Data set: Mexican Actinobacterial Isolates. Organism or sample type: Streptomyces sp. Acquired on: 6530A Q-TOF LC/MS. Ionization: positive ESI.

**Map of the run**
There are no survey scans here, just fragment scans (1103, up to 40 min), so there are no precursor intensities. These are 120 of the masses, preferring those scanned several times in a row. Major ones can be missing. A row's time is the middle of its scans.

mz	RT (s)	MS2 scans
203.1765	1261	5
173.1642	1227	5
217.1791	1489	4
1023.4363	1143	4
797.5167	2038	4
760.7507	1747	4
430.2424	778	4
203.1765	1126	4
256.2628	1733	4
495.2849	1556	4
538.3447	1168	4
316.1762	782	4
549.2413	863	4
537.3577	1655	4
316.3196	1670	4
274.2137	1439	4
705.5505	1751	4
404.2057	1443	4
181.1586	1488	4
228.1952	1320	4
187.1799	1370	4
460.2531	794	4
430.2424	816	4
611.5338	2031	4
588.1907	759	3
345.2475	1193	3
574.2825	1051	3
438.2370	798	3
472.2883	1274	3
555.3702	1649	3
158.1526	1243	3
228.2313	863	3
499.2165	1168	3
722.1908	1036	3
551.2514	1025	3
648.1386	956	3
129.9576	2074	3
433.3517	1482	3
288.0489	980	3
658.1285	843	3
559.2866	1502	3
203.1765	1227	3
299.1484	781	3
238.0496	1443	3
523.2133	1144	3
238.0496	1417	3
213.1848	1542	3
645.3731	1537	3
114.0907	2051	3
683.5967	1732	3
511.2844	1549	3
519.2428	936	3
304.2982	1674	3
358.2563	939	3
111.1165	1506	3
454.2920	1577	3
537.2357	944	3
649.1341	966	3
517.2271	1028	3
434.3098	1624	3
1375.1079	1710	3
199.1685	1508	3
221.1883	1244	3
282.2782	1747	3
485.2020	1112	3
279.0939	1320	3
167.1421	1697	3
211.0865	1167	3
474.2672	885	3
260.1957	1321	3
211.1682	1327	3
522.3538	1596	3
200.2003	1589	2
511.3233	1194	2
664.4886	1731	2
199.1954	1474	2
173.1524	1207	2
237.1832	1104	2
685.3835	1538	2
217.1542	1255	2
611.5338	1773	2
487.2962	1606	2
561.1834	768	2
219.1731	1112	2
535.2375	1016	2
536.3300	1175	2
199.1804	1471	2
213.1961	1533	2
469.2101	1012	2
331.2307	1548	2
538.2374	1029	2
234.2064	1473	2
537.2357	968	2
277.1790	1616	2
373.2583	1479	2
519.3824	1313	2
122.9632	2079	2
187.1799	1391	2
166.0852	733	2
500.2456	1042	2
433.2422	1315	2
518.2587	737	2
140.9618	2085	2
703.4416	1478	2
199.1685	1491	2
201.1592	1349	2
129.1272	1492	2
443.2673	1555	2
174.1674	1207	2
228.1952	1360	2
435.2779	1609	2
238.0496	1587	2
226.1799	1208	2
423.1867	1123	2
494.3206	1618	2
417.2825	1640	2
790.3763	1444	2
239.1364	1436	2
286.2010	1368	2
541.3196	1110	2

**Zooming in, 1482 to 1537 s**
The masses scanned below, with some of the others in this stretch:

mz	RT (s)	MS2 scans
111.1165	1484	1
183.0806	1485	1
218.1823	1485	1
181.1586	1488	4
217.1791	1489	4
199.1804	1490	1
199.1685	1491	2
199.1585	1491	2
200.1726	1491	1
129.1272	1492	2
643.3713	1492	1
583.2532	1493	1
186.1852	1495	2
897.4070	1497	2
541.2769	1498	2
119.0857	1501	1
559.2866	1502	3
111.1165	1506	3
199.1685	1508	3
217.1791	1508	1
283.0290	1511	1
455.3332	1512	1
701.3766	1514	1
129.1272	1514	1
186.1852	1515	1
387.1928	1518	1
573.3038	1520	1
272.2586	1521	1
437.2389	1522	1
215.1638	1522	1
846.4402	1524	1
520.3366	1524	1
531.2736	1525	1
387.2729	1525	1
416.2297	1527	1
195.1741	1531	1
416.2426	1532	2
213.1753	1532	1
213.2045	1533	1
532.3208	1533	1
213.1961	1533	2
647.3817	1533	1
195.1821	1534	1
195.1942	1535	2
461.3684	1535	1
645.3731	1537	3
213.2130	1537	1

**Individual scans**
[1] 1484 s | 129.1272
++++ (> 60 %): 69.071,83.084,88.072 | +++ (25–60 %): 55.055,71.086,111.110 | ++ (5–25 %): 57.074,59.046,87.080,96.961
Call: Ion formula C8H17O+; adduct and structure open.
Peak assignments: 55.055: C4H7+ loss of C4H10O; 69.071: C5H9+ loss of C3H8O; 71.086: C5H11+ loss of C3H6O; 83.084: C6H11+ loss of C2H6O; 87.080: C5H11O+ loss of C3H6

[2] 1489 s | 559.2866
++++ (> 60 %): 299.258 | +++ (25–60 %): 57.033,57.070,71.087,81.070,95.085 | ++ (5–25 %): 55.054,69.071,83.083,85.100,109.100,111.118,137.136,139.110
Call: A weak lead: LPI 15:0, C24H47O12P, [M+H]+.
Peak assignments: 55.054: C4H7+; 57.033: C3H5O+; 57.070: C4H9+; 69.071: C5H9+; 71.087: C5H11+; 81.070: C6H9+; 85.100: C6H13+; 95.085: C7H11+; 109.100: C8H13+; 111.118: C8H15+; 139.110: C9H15O+; 299.258: C18H35O3+

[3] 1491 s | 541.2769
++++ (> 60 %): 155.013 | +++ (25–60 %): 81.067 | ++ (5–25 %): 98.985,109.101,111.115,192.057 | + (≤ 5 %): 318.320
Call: Best ion formula, uncertain: C24H46O11P+. This ion alone may not settle the call.
Peak assignments: 98.985: H4O4P+; 109.101: C8H13+

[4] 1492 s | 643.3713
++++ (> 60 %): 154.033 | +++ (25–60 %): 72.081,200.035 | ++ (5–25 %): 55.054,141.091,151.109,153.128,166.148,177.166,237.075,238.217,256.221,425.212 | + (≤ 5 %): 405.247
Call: By mass alone: 72.081 C4H10N+, 55.054 C4H7+.

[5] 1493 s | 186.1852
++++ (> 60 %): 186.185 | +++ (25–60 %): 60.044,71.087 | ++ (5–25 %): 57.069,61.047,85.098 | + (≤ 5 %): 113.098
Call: Ion C11H24NO+, likely [M+H]+ of C11H23NO; structure open.
Peak assignments: 57.069: C4H9+ loss of C7H15NO; 60.044: C2H6NO+ loss of C9H18; 71.087: C5H11+ loss of C6H13NO; 186.185: C11H24NO+ precursor

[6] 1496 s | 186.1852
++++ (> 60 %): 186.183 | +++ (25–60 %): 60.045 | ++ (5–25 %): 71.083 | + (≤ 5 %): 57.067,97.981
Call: Ion C11H24NO+, likely [M+H]+ of C11H23NO; structure open.
Peak assignments: 60.045: C2H6NO+ loss of C9H18; 186.183: C11H24NO+ precursor

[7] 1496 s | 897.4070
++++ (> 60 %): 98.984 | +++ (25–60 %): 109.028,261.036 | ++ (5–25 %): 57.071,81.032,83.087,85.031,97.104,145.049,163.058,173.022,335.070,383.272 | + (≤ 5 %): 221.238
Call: By mass alone: 83.087 C6H11+, 57.071 C4H9+.

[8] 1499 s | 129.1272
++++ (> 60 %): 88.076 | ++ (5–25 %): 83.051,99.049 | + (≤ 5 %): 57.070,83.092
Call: Best ion formula, uncertain: C8H17O+. Some main peaks are unassigned, so the spectrum may be mixed.

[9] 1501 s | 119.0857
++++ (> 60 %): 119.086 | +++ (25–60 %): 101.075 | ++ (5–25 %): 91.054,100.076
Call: Best ion formula, uncertain: C9H11+. Possibly formed in the source.

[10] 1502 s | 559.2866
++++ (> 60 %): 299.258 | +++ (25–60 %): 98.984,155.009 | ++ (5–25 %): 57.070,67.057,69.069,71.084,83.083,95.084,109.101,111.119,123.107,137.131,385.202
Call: Ion C24H48O12P+, likely [M+H]+ of C24H47O12P; structure open. Likely class: Glycerophospholipids.
Peak assignments: 57.070: C4H9+; 69.069: C5H9+; 71.084: C5H11+; 95.084: C7H11+; 98.984: H4O4P+; 109.101: C8H13+; 137.131: C10H17+; 155.009: C3H8O5P+; 299.258: C18H35O3+

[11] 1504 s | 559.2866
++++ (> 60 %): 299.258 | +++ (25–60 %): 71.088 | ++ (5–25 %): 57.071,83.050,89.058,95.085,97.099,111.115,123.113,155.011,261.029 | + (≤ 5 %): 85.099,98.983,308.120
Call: Ion C24H48O12P+, likely [M+H]+ of C24H47O12P; structure open. This scan alone may not settle the call.
Peak assignments: 57.071: C4H9+; 83.050: C5H7O+; 89.058: C4H9O2+; 95.085: C7H11+; 98.983: H4O4P+; 111.115: C8H15+; 261.029: C13H10O4P+; 299.258: C18H35O3+

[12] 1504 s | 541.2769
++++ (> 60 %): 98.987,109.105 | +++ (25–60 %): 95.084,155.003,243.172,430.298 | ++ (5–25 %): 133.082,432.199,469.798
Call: Best ion formula, uncertain: C24H46O11P+. This ion alone may not settle the call. Some main peaks are unassigned, so the spectrum may be mixed.

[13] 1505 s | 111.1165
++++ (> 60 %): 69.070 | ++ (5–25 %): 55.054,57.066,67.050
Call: Ion formula C8H15+; adduct and structure open.
Peak assignments: 55.054: C4H7+ loss of C4H8; 69.070: C5H9+ loss of C3H6

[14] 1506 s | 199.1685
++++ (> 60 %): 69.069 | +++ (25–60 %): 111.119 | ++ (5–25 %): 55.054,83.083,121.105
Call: Ion formula C12H23O2+; adduct and structure open. This scan alone may not settle the call.
Peak assignments: 55.054: C4H7+ loss of C8H16O2; 69.069: C5H9+ loss of C7H14O2
Structure candidates for C12H24O3 [M+H-H2O]+, most likely first: CC(C)C(=O)OCC(C)(C)C(O)C(C)C (0.15); none of these (0.85)

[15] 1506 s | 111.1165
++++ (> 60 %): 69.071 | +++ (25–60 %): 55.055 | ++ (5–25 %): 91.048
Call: Ion formula C8H15+; adduct and structure open.
Peak assignments: 55.055: C4H7+ loss of C4H8; 69.071: C5H9+ loss of C3H6

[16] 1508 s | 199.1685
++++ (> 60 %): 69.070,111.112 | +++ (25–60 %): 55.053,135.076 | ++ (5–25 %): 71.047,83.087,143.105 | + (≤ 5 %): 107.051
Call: Ion formula C12H23O2+; adduct and structure open.
Peak assignments: 55.053: C4H7+ loss of C8H16O2; 69.070: C5H9+ loss of C7H14O2; 83.087: C6H11+ loss of C6H12O2; 143.105: C8H15O2+ loss of C4H8
Structure candidates for C12H24O3 [M+H-H2O]+, most likely first: CC(C)C(=O)OCC(C)(C)C(O)C(C)C (0.16); none of these (0.84)

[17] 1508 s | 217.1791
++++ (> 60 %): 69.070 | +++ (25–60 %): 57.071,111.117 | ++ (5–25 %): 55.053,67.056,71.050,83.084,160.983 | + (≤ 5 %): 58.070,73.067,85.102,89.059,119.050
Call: Ion C12H25O3+, likely [M+H]+ of C12H24O3; structure open.
Peak assignments: 55.053: C4H7+ loss of C8H18O3; 57.071: C4H9+ loss of C8H16O3; 69.070: C5H9+ loss of C7H16O3; 71.050: C4H7O+ loss of C8H18O2; 83.084: C6H11+ loss of C6H14O3; 111.117: C8H15+ loss of C4H10O3
Structure candidates for C12H24O3 [M+H]+, most likely first: CC(C)C(=O)OCC(C)(C)C(O)C(C)C (0.28); (1-hydroxy-2,2,4-trimethylpentan-3-yl) 2-methylpropanoate, CC(C)C(=O)OC(C(C)C)C(C)(C)CO (0.07); 3-hydroxy-2,4,4-trimethylpentyl 2-methylpropanoate, CC(C)C(=O)OCC(C)C(O)C(C)(C)C (0.03); CC(C)C(=O)OC(C(C)CO)C(C)(C)C (0.03); none of these (0.59)

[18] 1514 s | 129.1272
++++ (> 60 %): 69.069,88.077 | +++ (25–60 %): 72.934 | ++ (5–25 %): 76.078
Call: Ion C8H17O+, likely [M+H]+ of C8H16O; structure open. Some main peaks are unassigned, so the spectrum may be mixed.

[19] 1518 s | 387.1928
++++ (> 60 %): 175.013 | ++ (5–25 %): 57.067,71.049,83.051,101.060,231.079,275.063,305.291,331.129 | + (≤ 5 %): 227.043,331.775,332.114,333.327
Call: Best ion formula, uncertain: C21H27N2O5+.
Peak assignments: 71.049: C4H7O+; 83.051: C5H7O+; 101.060: C5H9O2+; 227.043: C12H7N2O3+ loss of C9H20O2; 275.063: C13H11N2O5+ loss of C8H16; 331.129: C17H19N2O5+ loss of C4H8

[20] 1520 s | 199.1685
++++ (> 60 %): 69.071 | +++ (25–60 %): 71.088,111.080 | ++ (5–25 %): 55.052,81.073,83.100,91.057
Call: Ion C12H23O2+, likely [M+H]+ of C12H22O2; structure open.
Peak assignments: 69.071: C5H9+ loss of C7H14O2; 111.080: C7H11O+ loss of C5H12O
Structure candidates for C12H22O2 [M+H]+, most likely first: 5-Dodecanolide, CCCCCCCC1CCCC(=O)O1 (0.34); pentyl hept-4-enoate, CCC=CCCC(=O)OCCCCC (0.06); 5,5-dibutyloxolan-2-one, CCCCC1(CCCC)CCC(=O)O1 (0.05); 1-(1-pentoxycyclopentyl)ethanone, CCCCCOC1(C(C)=O)CCCC1 (0.03); none of these (0.52)

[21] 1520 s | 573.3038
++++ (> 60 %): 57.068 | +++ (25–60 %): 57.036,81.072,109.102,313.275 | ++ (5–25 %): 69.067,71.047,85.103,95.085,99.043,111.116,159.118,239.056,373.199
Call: A weak lead: LPI 16:0, C25H49O12P, [M+H]+.
Peak assignments: 57.068: C4H9+; 85.103: C6H13+; 95.085: C7H11+; 99.043: C5H7O2+; 109.102: C8H13+; 111.116: C8H15+; 159.118: C12H15+; 239.056: C11H11O6+; 313.275: C19H37O3+; 373.199: C15H34O8P+

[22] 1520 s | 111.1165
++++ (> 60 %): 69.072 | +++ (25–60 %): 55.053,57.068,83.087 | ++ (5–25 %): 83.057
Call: Ion formula C8H15+; adduct and structure open.
Peak assignments: 55.053: C4H7+ loss of C4H8; 69.072: C5H9+ loss of C3H6; 83.087: C6H11+ loss of C2H4

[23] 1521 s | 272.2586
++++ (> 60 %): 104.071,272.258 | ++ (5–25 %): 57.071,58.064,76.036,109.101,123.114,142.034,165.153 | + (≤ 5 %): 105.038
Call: [M+H]+ of C16H33NO2; a weak lead is 2-(Dodecyldimethylammonio)acetate, CCCCCCCCCCCC[N+](C)(C)CC(=O)[O-] or something close to it.
Peak assignments: 57.071: C4H9+; 58.064: C3H8N+; 104.071: C4H10NO2+ loss of C12H24; 109.101: C8H13+; 272.258: C16H34NO2+ precursor

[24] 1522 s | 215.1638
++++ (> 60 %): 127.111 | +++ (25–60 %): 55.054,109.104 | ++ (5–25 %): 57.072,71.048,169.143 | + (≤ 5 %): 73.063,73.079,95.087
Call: Ion formula C12H23O3+; adduct and structure open.
Peak assignments: 55.054: C4H7+ loss of C8H16O3; 71.048: C4H7O+ loss of C8H16O2; 127.111: C8H15O+ loss of C4H8O2

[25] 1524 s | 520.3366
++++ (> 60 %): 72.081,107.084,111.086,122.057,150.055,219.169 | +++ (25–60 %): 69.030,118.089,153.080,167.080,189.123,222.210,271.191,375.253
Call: By mass alone: 72.081 C4H10N+.

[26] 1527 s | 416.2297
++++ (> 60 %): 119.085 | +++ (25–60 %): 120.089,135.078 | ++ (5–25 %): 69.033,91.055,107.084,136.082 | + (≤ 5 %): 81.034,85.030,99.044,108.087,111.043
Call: No annotation.

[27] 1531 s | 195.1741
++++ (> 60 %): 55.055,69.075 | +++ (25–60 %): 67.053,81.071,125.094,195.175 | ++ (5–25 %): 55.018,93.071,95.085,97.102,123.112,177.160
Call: Best ion formula, uncertain: C13H23O+.
Peak assignments: 55.018: C3H3O+ loss of C10H20; 55.055: C4H7+ loss of C9H16O; 67.053: C5H7+ loss of C8H16O; 81.071: C6H9+ loss of C7H14O; 93.071: C7H9+ loss of C6H14O; 95.085: C7H11+ loss of C6H12O; 97.102: C7H13+ loss of C6H10O; 125.094: C8H13O+ loss of C5H10; 195.175: C13H23O+ precursor
Structure candidates for C13H22O [M+H]+, most likely first: 1,5-dimethyl-7-oxaspiro[5.6]dodec-9-ene, CC1CCCC(C)C12CCC=CCO2 (0.11); 5-hexylbicyclo[3.2.0]heptan-6-one, CCCCCCC12CCCC1CC2=O (0.05); none of these (0.84)

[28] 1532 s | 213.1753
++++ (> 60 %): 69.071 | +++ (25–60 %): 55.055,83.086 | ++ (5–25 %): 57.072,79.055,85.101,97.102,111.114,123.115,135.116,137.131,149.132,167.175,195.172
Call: Unassigned.

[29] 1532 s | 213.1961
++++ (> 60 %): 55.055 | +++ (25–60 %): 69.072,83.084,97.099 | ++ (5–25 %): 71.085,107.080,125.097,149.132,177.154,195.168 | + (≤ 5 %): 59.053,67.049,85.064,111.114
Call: Ion C12H25N2O+, likely [M+H]+ of C12H24N2O; structure open.
Peak assignments: 55.055: C4H7+ loss of C8H18N2O; 69.072: C5H9+ loss of C7H16N2O; 71.085: C5H11+ loss of C7H14N2O; 83.084: C6H11+ loss of C6H14N2O; 85.064: C5H9O+ loss of C7H16N2; 97.099: C7H13+ loss of C5H12N2O; 125.097: C8H13O+ loss of C4H12N2; 149.132: C11H17+

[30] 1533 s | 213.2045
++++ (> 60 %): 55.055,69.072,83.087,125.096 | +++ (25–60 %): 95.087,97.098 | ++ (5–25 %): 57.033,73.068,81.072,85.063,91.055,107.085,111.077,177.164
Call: No confident match or formula.

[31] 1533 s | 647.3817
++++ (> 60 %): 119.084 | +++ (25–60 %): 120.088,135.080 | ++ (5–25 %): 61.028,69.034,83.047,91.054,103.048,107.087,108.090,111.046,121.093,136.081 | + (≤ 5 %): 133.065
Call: By mass alone: 103.048 C3H7N2O2+, 61.028 C2H5O2+.

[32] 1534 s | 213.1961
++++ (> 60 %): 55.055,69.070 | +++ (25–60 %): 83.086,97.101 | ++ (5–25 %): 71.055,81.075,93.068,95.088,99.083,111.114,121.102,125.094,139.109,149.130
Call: Ion C12H25N2O+, likely [M+H]+ of C12H24N2O; structure open.
Peak assignments: 55.055: C4H7+ loss of C8H18N2O; 69.070: C5H9+ loss of C7H16N2O; 83.086: C6H11+ loss of C6H14N2O; 97.101: C7H13+ loss of C5H12N2O; 121.102: C9H13+; 125.094: C8H13O+ loss of C4H12N2

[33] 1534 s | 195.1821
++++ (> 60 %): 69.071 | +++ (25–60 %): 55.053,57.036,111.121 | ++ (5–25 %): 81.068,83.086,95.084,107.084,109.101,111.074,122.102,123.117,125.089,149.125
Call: By mass alone: 55.053 C4H7+.

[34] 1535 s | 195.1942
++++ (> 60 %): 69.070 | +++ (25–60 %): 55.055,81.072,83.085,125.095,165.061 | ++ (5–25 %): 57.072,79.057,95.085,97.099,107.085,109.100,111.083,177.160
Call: No confident match or formula.

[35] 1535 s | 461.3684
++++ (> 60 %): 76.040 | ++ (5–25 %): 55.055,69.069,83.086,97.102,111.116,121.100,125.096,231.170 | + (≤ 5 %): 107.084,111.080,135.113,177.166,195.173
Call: By mass alone: 111.116 C8H15+, 97.102 C7H13+, 83.086 C6H11+, 76.040 C2H6NO2+, 69.069 C5H9+, 55.055 C4H7+.

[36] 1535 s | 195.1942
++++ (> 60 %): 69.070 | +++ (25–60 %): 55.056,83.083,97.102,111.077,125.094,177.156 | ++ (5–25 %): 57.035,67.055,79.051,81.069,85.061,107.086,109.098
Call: No annotation.

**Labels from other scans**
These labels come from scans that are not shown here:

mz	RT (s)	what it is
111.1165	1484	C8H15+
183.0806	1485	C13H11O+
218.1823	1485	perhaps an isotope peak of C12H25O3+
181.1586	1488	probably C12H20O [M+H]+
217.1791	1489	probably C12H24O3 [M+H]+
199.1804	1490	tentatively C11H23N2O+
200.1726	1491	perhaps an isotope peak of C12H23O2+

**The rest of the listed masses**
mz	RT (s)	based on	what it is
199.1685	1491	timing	probably [M+H-H2O]+ of the molecule that gives 217.1791 (C12H24O3)
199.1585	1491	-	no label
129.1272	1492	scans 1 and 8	C8H17O+
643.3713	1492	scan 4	no label
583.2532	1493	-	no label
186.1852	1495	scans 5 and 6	probably C11H23NO [M+H]+
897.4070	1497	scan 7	no label
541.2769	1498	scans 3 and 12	tentatively C24H46O11P+
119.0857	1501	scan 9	tentatively C9H11+
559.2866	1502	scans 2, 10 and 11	tentatively LPI 15:0, C24H47O12P [M+H]+
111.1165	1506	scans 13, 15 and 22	C8H15+
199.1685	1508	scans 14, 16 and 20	probably C12H22O2 [M+H]+
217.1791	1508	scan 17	probably C12H24O3 [M+H]+
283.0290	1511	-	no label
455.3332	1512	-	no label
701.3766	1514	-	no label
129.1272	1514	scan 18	probably C8H16O [M+H]+ (the spectrum may be mixed)
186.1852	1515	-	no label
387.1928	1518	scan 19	tentatively C21H27N2O5+
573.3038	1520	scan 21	tentatively LPI 16:0, C25H49O12P [M+H]+
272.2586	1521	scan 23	tentatively 2-(Dodecyldimethylammonio)acetate or an isomer, C16H33NO2 [M+H]+, usually a lab contaminant
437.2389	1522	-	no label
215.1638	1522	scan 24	C12H23O3+
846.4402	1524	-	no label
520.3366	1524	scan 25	no label
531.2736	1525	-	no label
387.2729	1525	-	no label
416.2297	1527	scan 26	no label
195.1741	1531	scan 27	tentatively C13H23O+
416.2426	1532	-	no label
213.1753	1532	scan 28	no label
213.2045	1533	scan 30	no label
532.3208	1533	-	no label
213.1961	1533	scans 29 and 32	probably C12H24N2O [M+H]+
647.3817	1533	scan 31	no label
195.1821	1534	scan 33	no label
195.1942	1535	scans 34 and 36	no label
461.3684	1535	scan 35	no label
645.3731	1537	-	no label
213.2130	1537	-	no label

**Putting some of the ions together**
- At 1489 s, 2 masses probably come from one molecule, C12H24O3: 217.1791 [M+H]+ and 199.1685 [M+H-H2O]+.